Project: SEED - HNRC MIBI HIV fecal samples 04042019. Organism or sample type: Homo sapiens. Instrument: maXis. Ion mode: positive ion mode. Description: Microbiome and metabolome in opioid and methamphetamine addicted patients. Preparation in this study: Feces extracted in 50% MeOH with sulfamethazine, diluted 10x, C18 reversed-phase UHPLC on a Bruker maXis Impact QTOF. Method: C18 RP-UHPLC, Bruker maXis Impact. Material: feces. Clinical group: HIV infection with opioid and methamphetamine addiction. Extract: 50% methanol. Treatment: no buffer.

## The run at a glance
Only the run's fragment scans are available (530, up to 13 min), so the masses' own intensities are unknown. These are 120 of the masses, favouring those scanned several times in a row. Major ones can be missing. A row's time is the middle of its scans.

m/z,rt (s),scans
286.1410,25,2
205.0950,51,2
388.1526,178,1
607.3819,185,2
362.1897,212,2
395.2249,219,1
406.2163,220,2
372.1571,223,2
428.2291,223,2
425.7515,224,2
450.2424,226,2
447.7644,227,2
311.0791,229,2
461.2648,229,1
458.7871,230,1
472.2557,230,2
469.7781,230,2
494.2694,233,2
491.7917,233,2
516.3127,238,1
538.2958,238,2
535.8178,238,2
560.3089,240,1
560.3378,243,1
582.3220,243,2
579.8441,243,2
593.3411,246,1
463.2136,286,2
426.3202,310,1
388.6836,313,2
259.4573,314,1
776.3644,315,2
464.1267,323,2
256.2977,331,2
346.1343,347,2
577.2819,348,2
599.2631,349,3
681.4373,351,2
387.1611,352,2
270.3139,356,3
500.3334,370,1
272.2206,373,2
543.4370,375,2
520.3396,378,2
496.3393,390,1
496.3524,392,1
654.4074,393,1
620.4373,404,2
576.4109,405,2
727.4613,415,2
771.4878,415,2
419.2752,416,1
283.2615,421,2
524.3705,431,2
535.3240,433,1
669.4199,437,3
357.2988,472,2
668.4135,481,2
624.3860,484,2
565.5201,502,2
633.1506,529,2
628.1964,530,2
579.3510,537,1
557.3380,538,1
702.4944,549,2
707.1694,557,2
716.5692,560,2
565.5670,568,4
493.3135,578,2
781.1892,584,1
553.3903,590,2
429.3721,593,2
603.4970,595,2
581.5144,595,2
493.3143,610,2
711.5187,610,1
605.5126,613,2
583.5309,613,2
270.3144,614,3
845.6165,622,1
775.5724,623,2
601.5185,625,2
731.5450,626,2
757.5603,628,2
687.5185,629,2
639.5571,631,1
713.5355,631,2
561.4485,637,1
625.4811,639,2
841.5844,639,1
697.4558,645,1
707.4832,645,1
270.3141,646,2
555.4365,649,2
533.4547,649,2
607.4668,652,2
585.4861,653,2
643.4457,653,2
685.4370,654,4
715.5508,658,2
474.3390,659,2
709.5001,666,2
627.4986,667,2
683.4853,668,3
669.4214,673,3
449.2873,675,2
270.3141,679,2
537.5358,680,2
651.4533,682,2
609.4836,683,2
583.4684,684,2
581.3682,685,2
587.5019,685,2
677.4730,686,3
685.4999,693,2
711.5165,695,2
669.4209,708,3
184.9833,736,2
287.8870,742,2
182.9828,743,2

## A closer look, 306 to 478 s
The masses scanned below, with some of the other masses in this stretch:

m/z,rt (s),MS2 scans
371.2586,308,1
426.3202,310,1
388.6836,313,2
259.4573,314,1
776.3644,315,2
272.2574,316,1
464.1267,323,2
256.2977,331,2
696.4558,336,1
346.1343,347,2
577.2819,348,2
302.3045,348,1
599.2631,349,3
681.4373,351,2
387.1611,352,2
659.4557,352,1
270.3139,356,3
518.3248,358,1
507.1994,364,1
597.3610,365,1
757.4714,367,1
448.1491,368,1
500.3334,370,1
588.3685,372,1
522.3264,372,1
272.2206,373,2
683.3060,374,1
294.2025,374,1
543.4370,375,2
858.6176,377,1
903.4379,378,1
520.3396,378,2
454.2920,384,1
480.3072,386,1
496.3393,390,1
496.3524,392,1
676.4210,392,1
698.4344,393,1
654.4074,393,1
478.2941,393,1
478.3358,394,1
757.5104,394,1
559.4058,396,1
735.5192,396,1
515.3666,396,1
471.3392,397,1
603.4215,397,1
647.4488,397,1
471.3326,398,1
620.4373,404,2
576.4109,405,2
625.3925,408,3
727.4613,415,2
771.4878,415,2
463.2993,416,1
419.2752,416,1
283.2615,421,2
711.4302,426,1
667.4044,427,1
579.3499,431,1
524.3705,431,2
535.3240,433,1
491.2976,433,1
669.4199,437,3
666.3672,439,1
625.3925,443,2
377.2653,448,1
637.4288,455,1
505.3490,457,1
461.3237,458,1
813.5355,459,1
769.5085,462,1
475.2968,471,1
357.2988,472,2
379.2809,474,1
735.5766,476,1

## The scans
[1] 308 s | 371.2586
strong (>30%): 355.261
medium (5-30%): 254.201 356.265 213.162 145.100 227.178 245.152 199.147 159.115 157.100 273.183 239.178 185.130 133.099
Ion formula C24H35O3+; adduct and structure open.

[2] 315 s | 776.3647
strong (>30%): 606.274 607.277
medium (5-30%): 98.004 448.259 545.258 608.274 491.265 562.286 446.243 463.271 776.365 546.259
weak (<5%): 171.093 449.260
Formula C40H53N7O5S2, ion [M+H]+. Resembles Cobicistat (CC(C)c1nc(CN(C)C(=O)NC(CCN2CCOCC2)C(=O)NC(CCC(Cc2ccccc2)NC(=O)OCc2cncs2)Cc2ccccc2)cs1) but not peak for peak; possibly an isomer. Belongs to Organic acids and derivatives / Carboxylic acids and derivatives.
Peaks:
- 171.093: C8H15N2S+
- 98.004: C4H4NS+

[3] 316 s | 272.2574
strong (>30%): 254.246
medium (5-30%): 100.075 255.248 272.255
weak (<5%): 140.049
Likely formula C16H33NO2 ([M+H]+, ion C16H34NO2+). (p = 0.81).
Candidates for C16H33NO2 [M+H]+, with the chance of each:
- CCCCCCCCCCCCN1CCOC(O)C1 (in silico): 11%
- none of these: 89%
Peaks:
- 272.255: precursor
- 254.246: C16H32NO+ (H2O lost)
- 100.075: C5H10NO+ (C11H24O lost)

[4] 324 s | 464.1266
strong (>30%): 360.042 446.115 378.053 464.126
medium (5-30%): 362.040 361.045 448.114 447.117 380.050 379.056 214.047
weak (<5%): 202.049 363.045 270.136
[M+H]+ of C23H23ClFNO6; a weak lead is COc1cc2c(cc1C(O)c1cccc(Cl)c1F)c(=O)c(C(=O)O)cn2C(CO)C(C)C or something close to it. (p = 0.50). Class: Quinolines and derivatives.
Candidates for C23H23ClFNO6 [M+H]+, with the chance of each:
- COc1cc2c(cc1C(O)c1cccc(Cl)c1F)c(=O)c(C(=O)O)cn2C(CO)C(C)C: 30%
- COc1cc2c(cc1Cc1ccc(O)c(Cl)c1F)c(=O)c(C(=O)O)cn2C(CO)C(C)C: 22%
- COc1cc2c(cc1Cc1cccc(Cl)c1F)c(O)c(C(=O)O)c(=O)n2C(CO)C(C)C: 4%
- none of these: 44%
Peaks:
- 464.126: precursor
- 446.115: C23H22ClFNO5+ (H2O lost)
- 378.053: C18H14ClFNO5+ (C5H10O lost)
- 362.040: C17H13ClNO6+ (C6H11F lost)
- 360.042: C18H12ClFNO4+ (C5H12O2 lost)

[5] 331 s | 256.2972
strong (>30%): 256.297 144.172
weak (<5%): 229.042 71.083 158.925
Ion formula C17H38N+; adduct and structure open. A better scan would help confirm this. (p = 0.92).
Peaks:
- 256.297: precursor
- 144.172: C9H22N+ (C8H16 lost)
- 71.083: C5H11+ (C12H27N lost)

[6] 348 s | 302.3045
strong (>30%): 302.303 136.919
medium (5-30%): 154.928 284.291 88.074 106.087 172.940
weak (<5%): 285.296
Ion formula C18H40NO2+; adduct and structure open. A better scan would help confirm this.

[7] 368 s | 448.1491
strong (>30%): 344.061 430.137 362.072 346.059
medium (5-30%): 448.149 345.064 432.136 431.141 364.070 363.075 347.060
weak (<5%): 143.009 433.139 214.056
Mass differences fit H2O to 430.137. Ranked ion formulas (unconfirmed): C24H22N3O6+, score 0.44; C19H27N3NaO6S+, score 0.11. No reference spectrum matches.

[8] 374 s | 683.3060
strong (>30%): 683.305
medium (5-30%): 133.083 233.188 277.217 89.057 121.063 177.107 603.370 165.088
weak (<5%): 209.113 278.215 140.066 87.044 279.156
Fragments with one fitting formula: 89.057 C4H9O2+, 87.044 C4H7O2+. Commonly read as 89.057 (polyethylene glycol unit), though other structures fit. No confident formula. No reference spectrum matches.

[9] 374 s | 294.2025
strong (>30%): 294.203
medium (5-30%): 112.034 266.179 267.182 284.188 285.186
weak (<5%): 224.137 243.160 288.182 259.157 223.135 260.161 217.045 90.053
[M+Na]+ of C15H29NO3; probably N-Dodecanoyl-N-methylglycine, CCCCCCCCCCCC(=O)N(C)CC(=O)O or a near isomer.

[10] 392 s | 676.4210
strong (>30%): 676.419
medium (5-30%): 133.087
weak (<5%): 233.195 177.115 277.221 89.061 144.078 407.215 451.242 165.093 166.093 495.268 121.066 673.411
Ion formula probably C41H58NO7+. Another ion of the same compound would help confirm this. (p = 0.57).
Peaks:
- 676.419: precursor
- 495.268: C30H39O6+ (C11H19NO lost)
- 451.242: C28H35O5+
- 407.215: C26H31O4+
- 144.078: C10H10N+

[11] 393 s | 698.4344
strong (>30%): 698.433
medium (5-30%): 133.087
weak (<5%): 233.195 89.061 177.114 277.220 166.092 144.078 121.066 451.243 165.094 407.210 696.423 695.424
Fragments with one fitting formula: 89.061 C4H9O2+. Commonly read as 89.061 (polyethylene glycol unit), though other structures fit. No confident formula. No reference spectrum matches.

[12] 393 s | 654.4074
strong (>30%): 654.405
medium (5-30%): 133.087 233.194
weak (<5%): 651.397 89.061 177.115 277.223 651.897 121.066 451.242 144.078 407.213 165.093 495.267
Ion formula probably C31H60NO13+. The call may need more than this one scan. (p = 0.56).
Peaks:
- 654.405: precursor
- 89.061: C4H9O2+

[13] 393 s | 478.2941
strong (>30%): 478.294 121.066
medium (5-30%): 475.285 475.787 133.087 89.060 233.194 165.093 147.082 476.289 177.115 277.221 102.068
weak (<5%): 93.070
Fragments with one fitting formula: 93.070 C7H9+, 89.060 C4H9O2+. Commonly read as 89.060 (polyethylene glycol unit), though other structures fit. No confident formula. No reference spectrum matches.

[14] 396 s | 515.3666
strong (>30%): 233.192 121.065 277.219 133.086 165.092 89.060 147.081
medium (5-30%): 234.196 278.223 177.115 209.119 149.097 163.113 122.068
Fragments with one fitting formula: 89.060 C4H9O2+. Commonly read as 89.060 (polyethylene glycol unit), though other structures fit. No confident formula. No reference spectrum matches.

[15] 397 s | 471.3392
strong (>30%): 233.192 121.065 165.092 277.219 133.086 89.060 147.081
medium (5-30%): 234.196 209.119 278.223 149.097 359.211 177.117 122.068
Fragments with one fitting formula: 89.060 C4H9O2+. Commonly read as 89.060 (polyethylene glycol unit), though other structures fit. No confident formula. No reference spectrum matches.

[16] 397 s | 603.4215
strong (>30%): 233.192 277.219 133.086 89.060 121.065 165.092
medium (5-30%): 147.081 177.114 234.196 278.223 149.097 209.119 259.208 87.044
Fragments with one fitting formula: 89.060 C4H9O2+, 87.044 C4H7O2+. Commonly read as 89.060 (polyethylene glycol unit), though other structures fit. No confident formula. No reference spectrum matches.

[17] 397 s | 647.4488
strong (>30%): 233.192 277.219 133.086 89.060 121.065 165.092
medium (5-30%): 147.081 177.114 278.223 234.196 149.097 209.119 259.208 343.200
Ion formula probably C36H64NaO8+. The call may need more than this one scan.

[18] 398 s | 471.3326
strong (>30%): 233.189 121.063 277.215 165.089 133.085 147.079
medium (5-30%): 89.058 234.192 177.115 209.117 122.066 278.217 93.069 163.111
[M+H]+ of C26H46O7; best candidate, uncertain: CC(C)(C)CC(C)(C)c1ccc(OCCOCCOCCOCCOCCOCCO)cc1. (p = 0.55). Class: Benzene and substituted derivatives. A better scan would help confirm this.
Candidates for C26H46O7 [M+H]+, with the chance of each:
- CC(C)(C)CC(C)(C)c1ccc(OCCOCCOCCOCCOCCOCCO)cc1: 55%
- none of these: 45%
Peaks:
- 277.215: C18H29O2+ (C8H18O5 lost)
- 233.189: C16H25O+
- 209.117: C12H17O3+
- 165.089: C10H13O2+
- 163.111: C11H15O+
- 147.079: C10H11O+
- 121.063: C8H9O+
- 93.069: C7H9+

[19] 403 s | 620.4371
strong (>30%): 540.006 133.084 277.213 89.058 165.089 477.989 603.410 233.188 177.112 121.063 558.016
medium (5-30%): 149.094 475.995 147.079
Ion formula C32H62NO10+; adduct and structure open. (p = 1.00). Class: Benzene and substituted derivatives.
Peaks:
- 603.410: C32H59O10+ (NH3 lost)
- 277.213: C18H29O2+
- 233.188: C16H25O+
- 177.112: C8H17O4+
- 165.089: C10H13O2+
- 149.094: C10H13O+
- 147.079: C10H11O+
- 133.084: C6H13O3+
- 121.063: C8H9O+
- 89.058: C4H9O2+

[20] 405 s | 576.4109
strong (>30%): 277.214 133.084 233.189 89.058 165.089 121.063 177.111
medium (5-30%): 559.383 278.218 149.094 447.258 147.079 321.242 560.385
Likely formula C30H54O9 ([M+NH4]+, ion C30H58NO9+). A better scan would help confirm this. (p = 0.88).
Candidates for C30H54O9 [M+NH4]+, with the chance of each:
- Anapoe-X-114, CC(C)(C)CC(C)(C)c1ccc(OCCOCCOCCOCCOCCOCCOCCOCCO)cc1: 43%
- CCCCCCCCc1ccc(OCCOCCOCCOCCOCCOCCOCCOCCO)cc1: 9%
- none of these: 48%
Peaks:
- 559.383: C30H55O9+ (NH3 lost)
- 447.258: C22H39O9+ (C8H19N lost)
- 277.214: C18H29O2+
- 233.189: C16H25O+
- 177.111: C8H17O4+
- 165.089: C10H13O2+
- 149.094: C10H13O+
- 147.079: C10H11O+
- 133.084: C6H13O3+
- 121.063: C8H9O+
- 89.058: C4H9O2+

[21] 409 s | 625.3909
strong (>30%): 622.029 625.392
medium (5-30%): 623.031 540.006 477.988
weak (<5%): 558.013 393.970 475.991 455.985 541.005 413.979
Ion formula C32H58NaO10+; adduct and structure open. Another ion of the same compound would help confirm this. Some main peaks are unassigned, so the spectrum may be mixed.

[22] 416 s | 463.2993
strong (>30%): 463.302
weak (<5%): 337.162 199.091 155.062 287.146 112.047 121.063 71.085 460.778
Ion formula probably C25H44NaO6+. A better scan would help confirm this. (p = 0.67).
Peaks:
- 463.302: precursor
- 337.162: C16H26NaO6+ (C9H18 lost)
- 199.091: C8H16NaO4+
- 71.085: C5H11+

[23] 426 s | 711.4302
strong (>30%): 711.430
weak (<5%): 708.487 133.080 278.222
Ion formula probably C36H64NaO12+. Another ion of the same compound would help confirm this.

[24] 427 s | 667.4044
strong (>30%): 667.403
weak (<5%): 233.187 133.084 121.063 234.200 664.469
[M+Na]+ of C34H60O11; a weak lead is CCCCCCCCc1ccc(OCCOCCOCCOCCOCCOCCOCCOCCOCCOC(C)=O)cc1 or something close to it. Another ion of the same compound would help confirm this. (p = 0.51).
Peaks:
- 667.403: precursor
- 133.084: C6H13O3+
- 121.063: C8H9O+

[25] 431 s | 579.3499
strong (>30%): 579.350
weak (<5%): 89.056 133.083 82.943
Ion formula C30H52NaO9+; adduct and structure open. Another ion of the same compound would help confirm this.

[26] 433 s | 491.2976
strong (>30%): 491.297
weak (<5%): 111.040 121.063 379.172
Likely formula C26H44O7 ([M+Na]+, ion C26H44NaO7+). A better scan would help confirm this. (p = 0.78).
Peaks:
- 491.297: precursor
- 379.172: C18H28NaO7+ (C8H16 lost)
- 111.040: C4H8NaO2+

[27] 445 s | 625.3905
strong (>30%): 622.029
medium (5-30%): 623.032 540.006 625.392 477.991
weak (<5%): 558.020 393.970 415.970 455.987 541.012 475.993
Ion formula probably C32H58NaO10+. Another ion of the same compound would help confirm this. Some main peaks are unassigned, so the spectrum may be mixed.

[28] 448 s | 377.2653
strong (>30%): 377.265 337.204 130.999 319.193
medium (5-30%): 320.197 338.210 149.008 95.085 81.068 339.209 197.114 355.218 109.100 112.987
Ion formula C21H38NaO4+; adduct and structure open. Another ion of the same compound would help confirm this. Some main peaks are unassigned, so the spectrum may be mixed.

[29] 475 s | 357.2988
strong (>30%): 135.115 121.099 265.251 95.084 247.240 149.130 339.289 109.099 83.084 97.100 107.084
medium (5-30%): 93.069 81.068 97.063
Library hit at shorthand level: MG 18:1 | C21H40O4 | [M+H]+.
Peaks:
- 339.289: C21H39O3+ (H2O lost)
- 265.251: C18H33O+ (C3H8O3 lost)
- 247.240: C18H31+
- 149.130: C11H17+
- 135.115: C10H15+
- 121.099: C9H13+
- 109.099: C8H13+
- 107.084: C8H11+
- 97.100: C7H13+
- 97.063: C6H9O+
- 95.084: C7H11+
- 93.069: C7H9+
- 83.084: C6H11+
- 81.068: C6H9+

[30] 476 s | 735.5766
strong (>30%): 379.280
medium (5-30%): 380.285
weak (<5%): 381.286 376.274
Comes out with scan 29, and together they fit one molecule, C21H40O4, as [M+H]+ there and [2M+Na]+ here. So this ion is probably C42H80NaO8+.

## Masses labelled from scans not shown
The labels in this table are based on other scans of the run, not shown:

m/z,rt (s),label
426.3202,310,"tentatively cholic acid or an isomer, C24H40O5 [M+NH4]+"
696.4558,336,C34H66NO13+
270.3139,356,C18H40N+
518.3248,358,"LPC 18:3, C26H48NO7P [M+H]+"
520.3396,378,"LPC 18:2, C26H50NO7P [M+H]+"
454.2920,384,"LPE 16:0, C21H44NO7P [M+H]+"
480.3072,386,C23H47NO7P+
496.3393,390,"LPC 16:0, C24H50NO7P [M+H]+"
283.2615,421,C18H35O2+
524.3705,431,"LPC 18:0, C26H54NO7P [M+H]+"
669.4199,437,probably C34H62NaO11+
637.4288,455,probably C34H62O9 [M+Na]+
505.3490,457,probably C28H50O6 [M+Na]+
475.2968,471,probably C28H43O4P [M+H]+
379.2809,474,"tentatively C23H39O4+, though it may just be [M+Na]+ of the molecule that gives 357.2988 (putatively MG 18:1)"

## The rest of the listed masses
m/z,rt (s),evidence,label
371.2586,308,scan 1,probably C24H35O3+
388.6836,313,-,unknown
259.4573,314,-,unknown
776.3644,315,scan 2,"tentatively Cobicistat or an isomer, C40H53N7O5S2 [M+H]+"
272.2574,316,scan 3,probably C16H33NO2 [M+H]+
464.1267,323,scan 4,"tentatively COc1cc2c(cc1C(O)c1cccc(Cl)c1F)c(=O)c(C(=O)O)cn2C(CO)C(C)C or an isomer, C23H23ClFNO6 [M+H]+"
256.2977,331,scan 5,probably C17H38N+
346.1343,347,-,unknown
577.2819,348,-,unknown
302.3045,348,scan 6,probably C18H40NO2+
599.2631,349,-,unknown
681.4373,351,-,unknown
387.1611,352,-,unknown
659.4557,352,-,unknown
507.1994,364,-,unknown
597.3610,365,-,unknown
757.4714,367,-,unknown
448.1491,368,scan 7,unknown
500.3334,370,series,"probably a PEG-type polymer or detergent, in a series with steps of C2H4O"
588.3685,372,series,"probably a PEG-type polymer or detergent, in a series with steps of C2H4O"
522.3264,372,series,"probably a PEG-type polymer or detergent, in a series with steps of C2H4O"
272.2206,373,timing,"probably [M+H]+ of the molecule that gives 294.2025 (likely N-Dodecanoyl-N-methylglycine or an isomer), usually a lab contaminant"
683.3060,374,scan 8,unknown
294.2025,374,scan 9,"likely N-Dodecanoyl-N-methylglycine or an isomer, C15H29NO3 [M+Na]+, usually a lab contaminant"
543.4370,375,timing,"probably [2M+H]+ of the molecule that gives 294.2025 (likely N-Dodecanoyl-N-methylglycine or an isomer), usually a lab contaminant"
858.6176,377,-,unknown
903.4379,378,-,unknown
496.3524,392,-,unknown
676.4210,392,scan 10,tentatively C41H58NO7+
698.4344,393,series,"probably a PEG-type polymer or detergent, in a series with steps of C2H4O"
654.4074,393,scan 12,"tentatively C31H60NO13+, in a PEG-type series, so probably a contaminant"
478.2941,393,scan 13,unknown
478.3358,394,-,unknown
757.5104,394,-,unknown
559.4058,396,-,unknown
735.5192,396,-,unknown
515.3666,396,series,"probably a PEG-type polymer or detergent, in a series with steps of C2H4O"
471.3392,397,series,"probably a PEG-type polymer or detergent, in a series with steps of C2H4O"
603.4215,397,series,"probably a PEG-type polymer or detergent, in a series with steps of C2H4O"
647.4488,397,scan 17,"tentatively C36H64NaO8+, in a PEG-type series, so probably a contaminant"
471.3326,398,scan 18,"tentatively CC(C)(C)CC(C)(C)c1ccc(OCCOCCOCCOCCOCCOCCO)cc1, C26H46O7 [M+H]+, usually a lab contaminant"
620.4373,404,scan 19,C32H62NO10+
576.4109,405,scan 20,probably C30H54O9 [M+NH4]+
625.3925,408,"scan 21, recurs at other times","probably C32H58NaO10+ (the spectrum may be mixed) (perhaps background, or a peak's tail)"
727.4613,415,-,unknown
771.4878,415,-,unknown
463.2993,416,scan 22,tentatively C25H44NaO6+
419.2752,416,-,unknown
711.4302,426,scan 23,tentatively C36H64NaO12+
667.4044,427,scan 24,"tentatively CCCCCCCCc1ccc(OCCOCCOCCOCCOCCOCCOCCOCCOCCOC(C)=O)cc1 or an isomer, C34H60O11 [M+Na]+, usually a lab contaminant"
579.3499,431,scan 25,probably C30H52NaO9+
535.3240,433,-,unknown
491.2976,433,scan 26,probably C26H44O7 [M+Na]+
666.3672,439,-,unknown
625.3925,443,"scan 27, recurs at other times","tentatively C32H58NaO10+ (the spectrum may be mixed) (perhaps background, or a peak's tail)"
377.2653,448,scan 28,probably C21H38NaO4+ (the spectrum may be mixed)
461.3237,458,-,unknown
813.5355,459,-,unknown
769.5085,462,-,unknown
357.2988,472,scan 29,"putatively MG 18:1, C21H40O4 [M+H]+"
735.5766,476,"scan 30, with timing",probably [2M+Na]+ of the molecule that gives 357.2988 (putatively MG 18:1)

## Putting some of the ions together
- At 374 s, 3 masses probably come from one molecule, likely N-Dodecanoyl-N-methylglycine or an isomer (C15H29NO3), usually a lab contaminant: 294.2025 [M+Na]+, 272.2206 [M+H]+ and 543.4370 [2M+H]+.
- At 472 s, 2 masses probably come from one molecule, putatively MG 18:1 (C21H40O4): 357.2988 [M+H]+ and 735.5766 [2M+Na]+.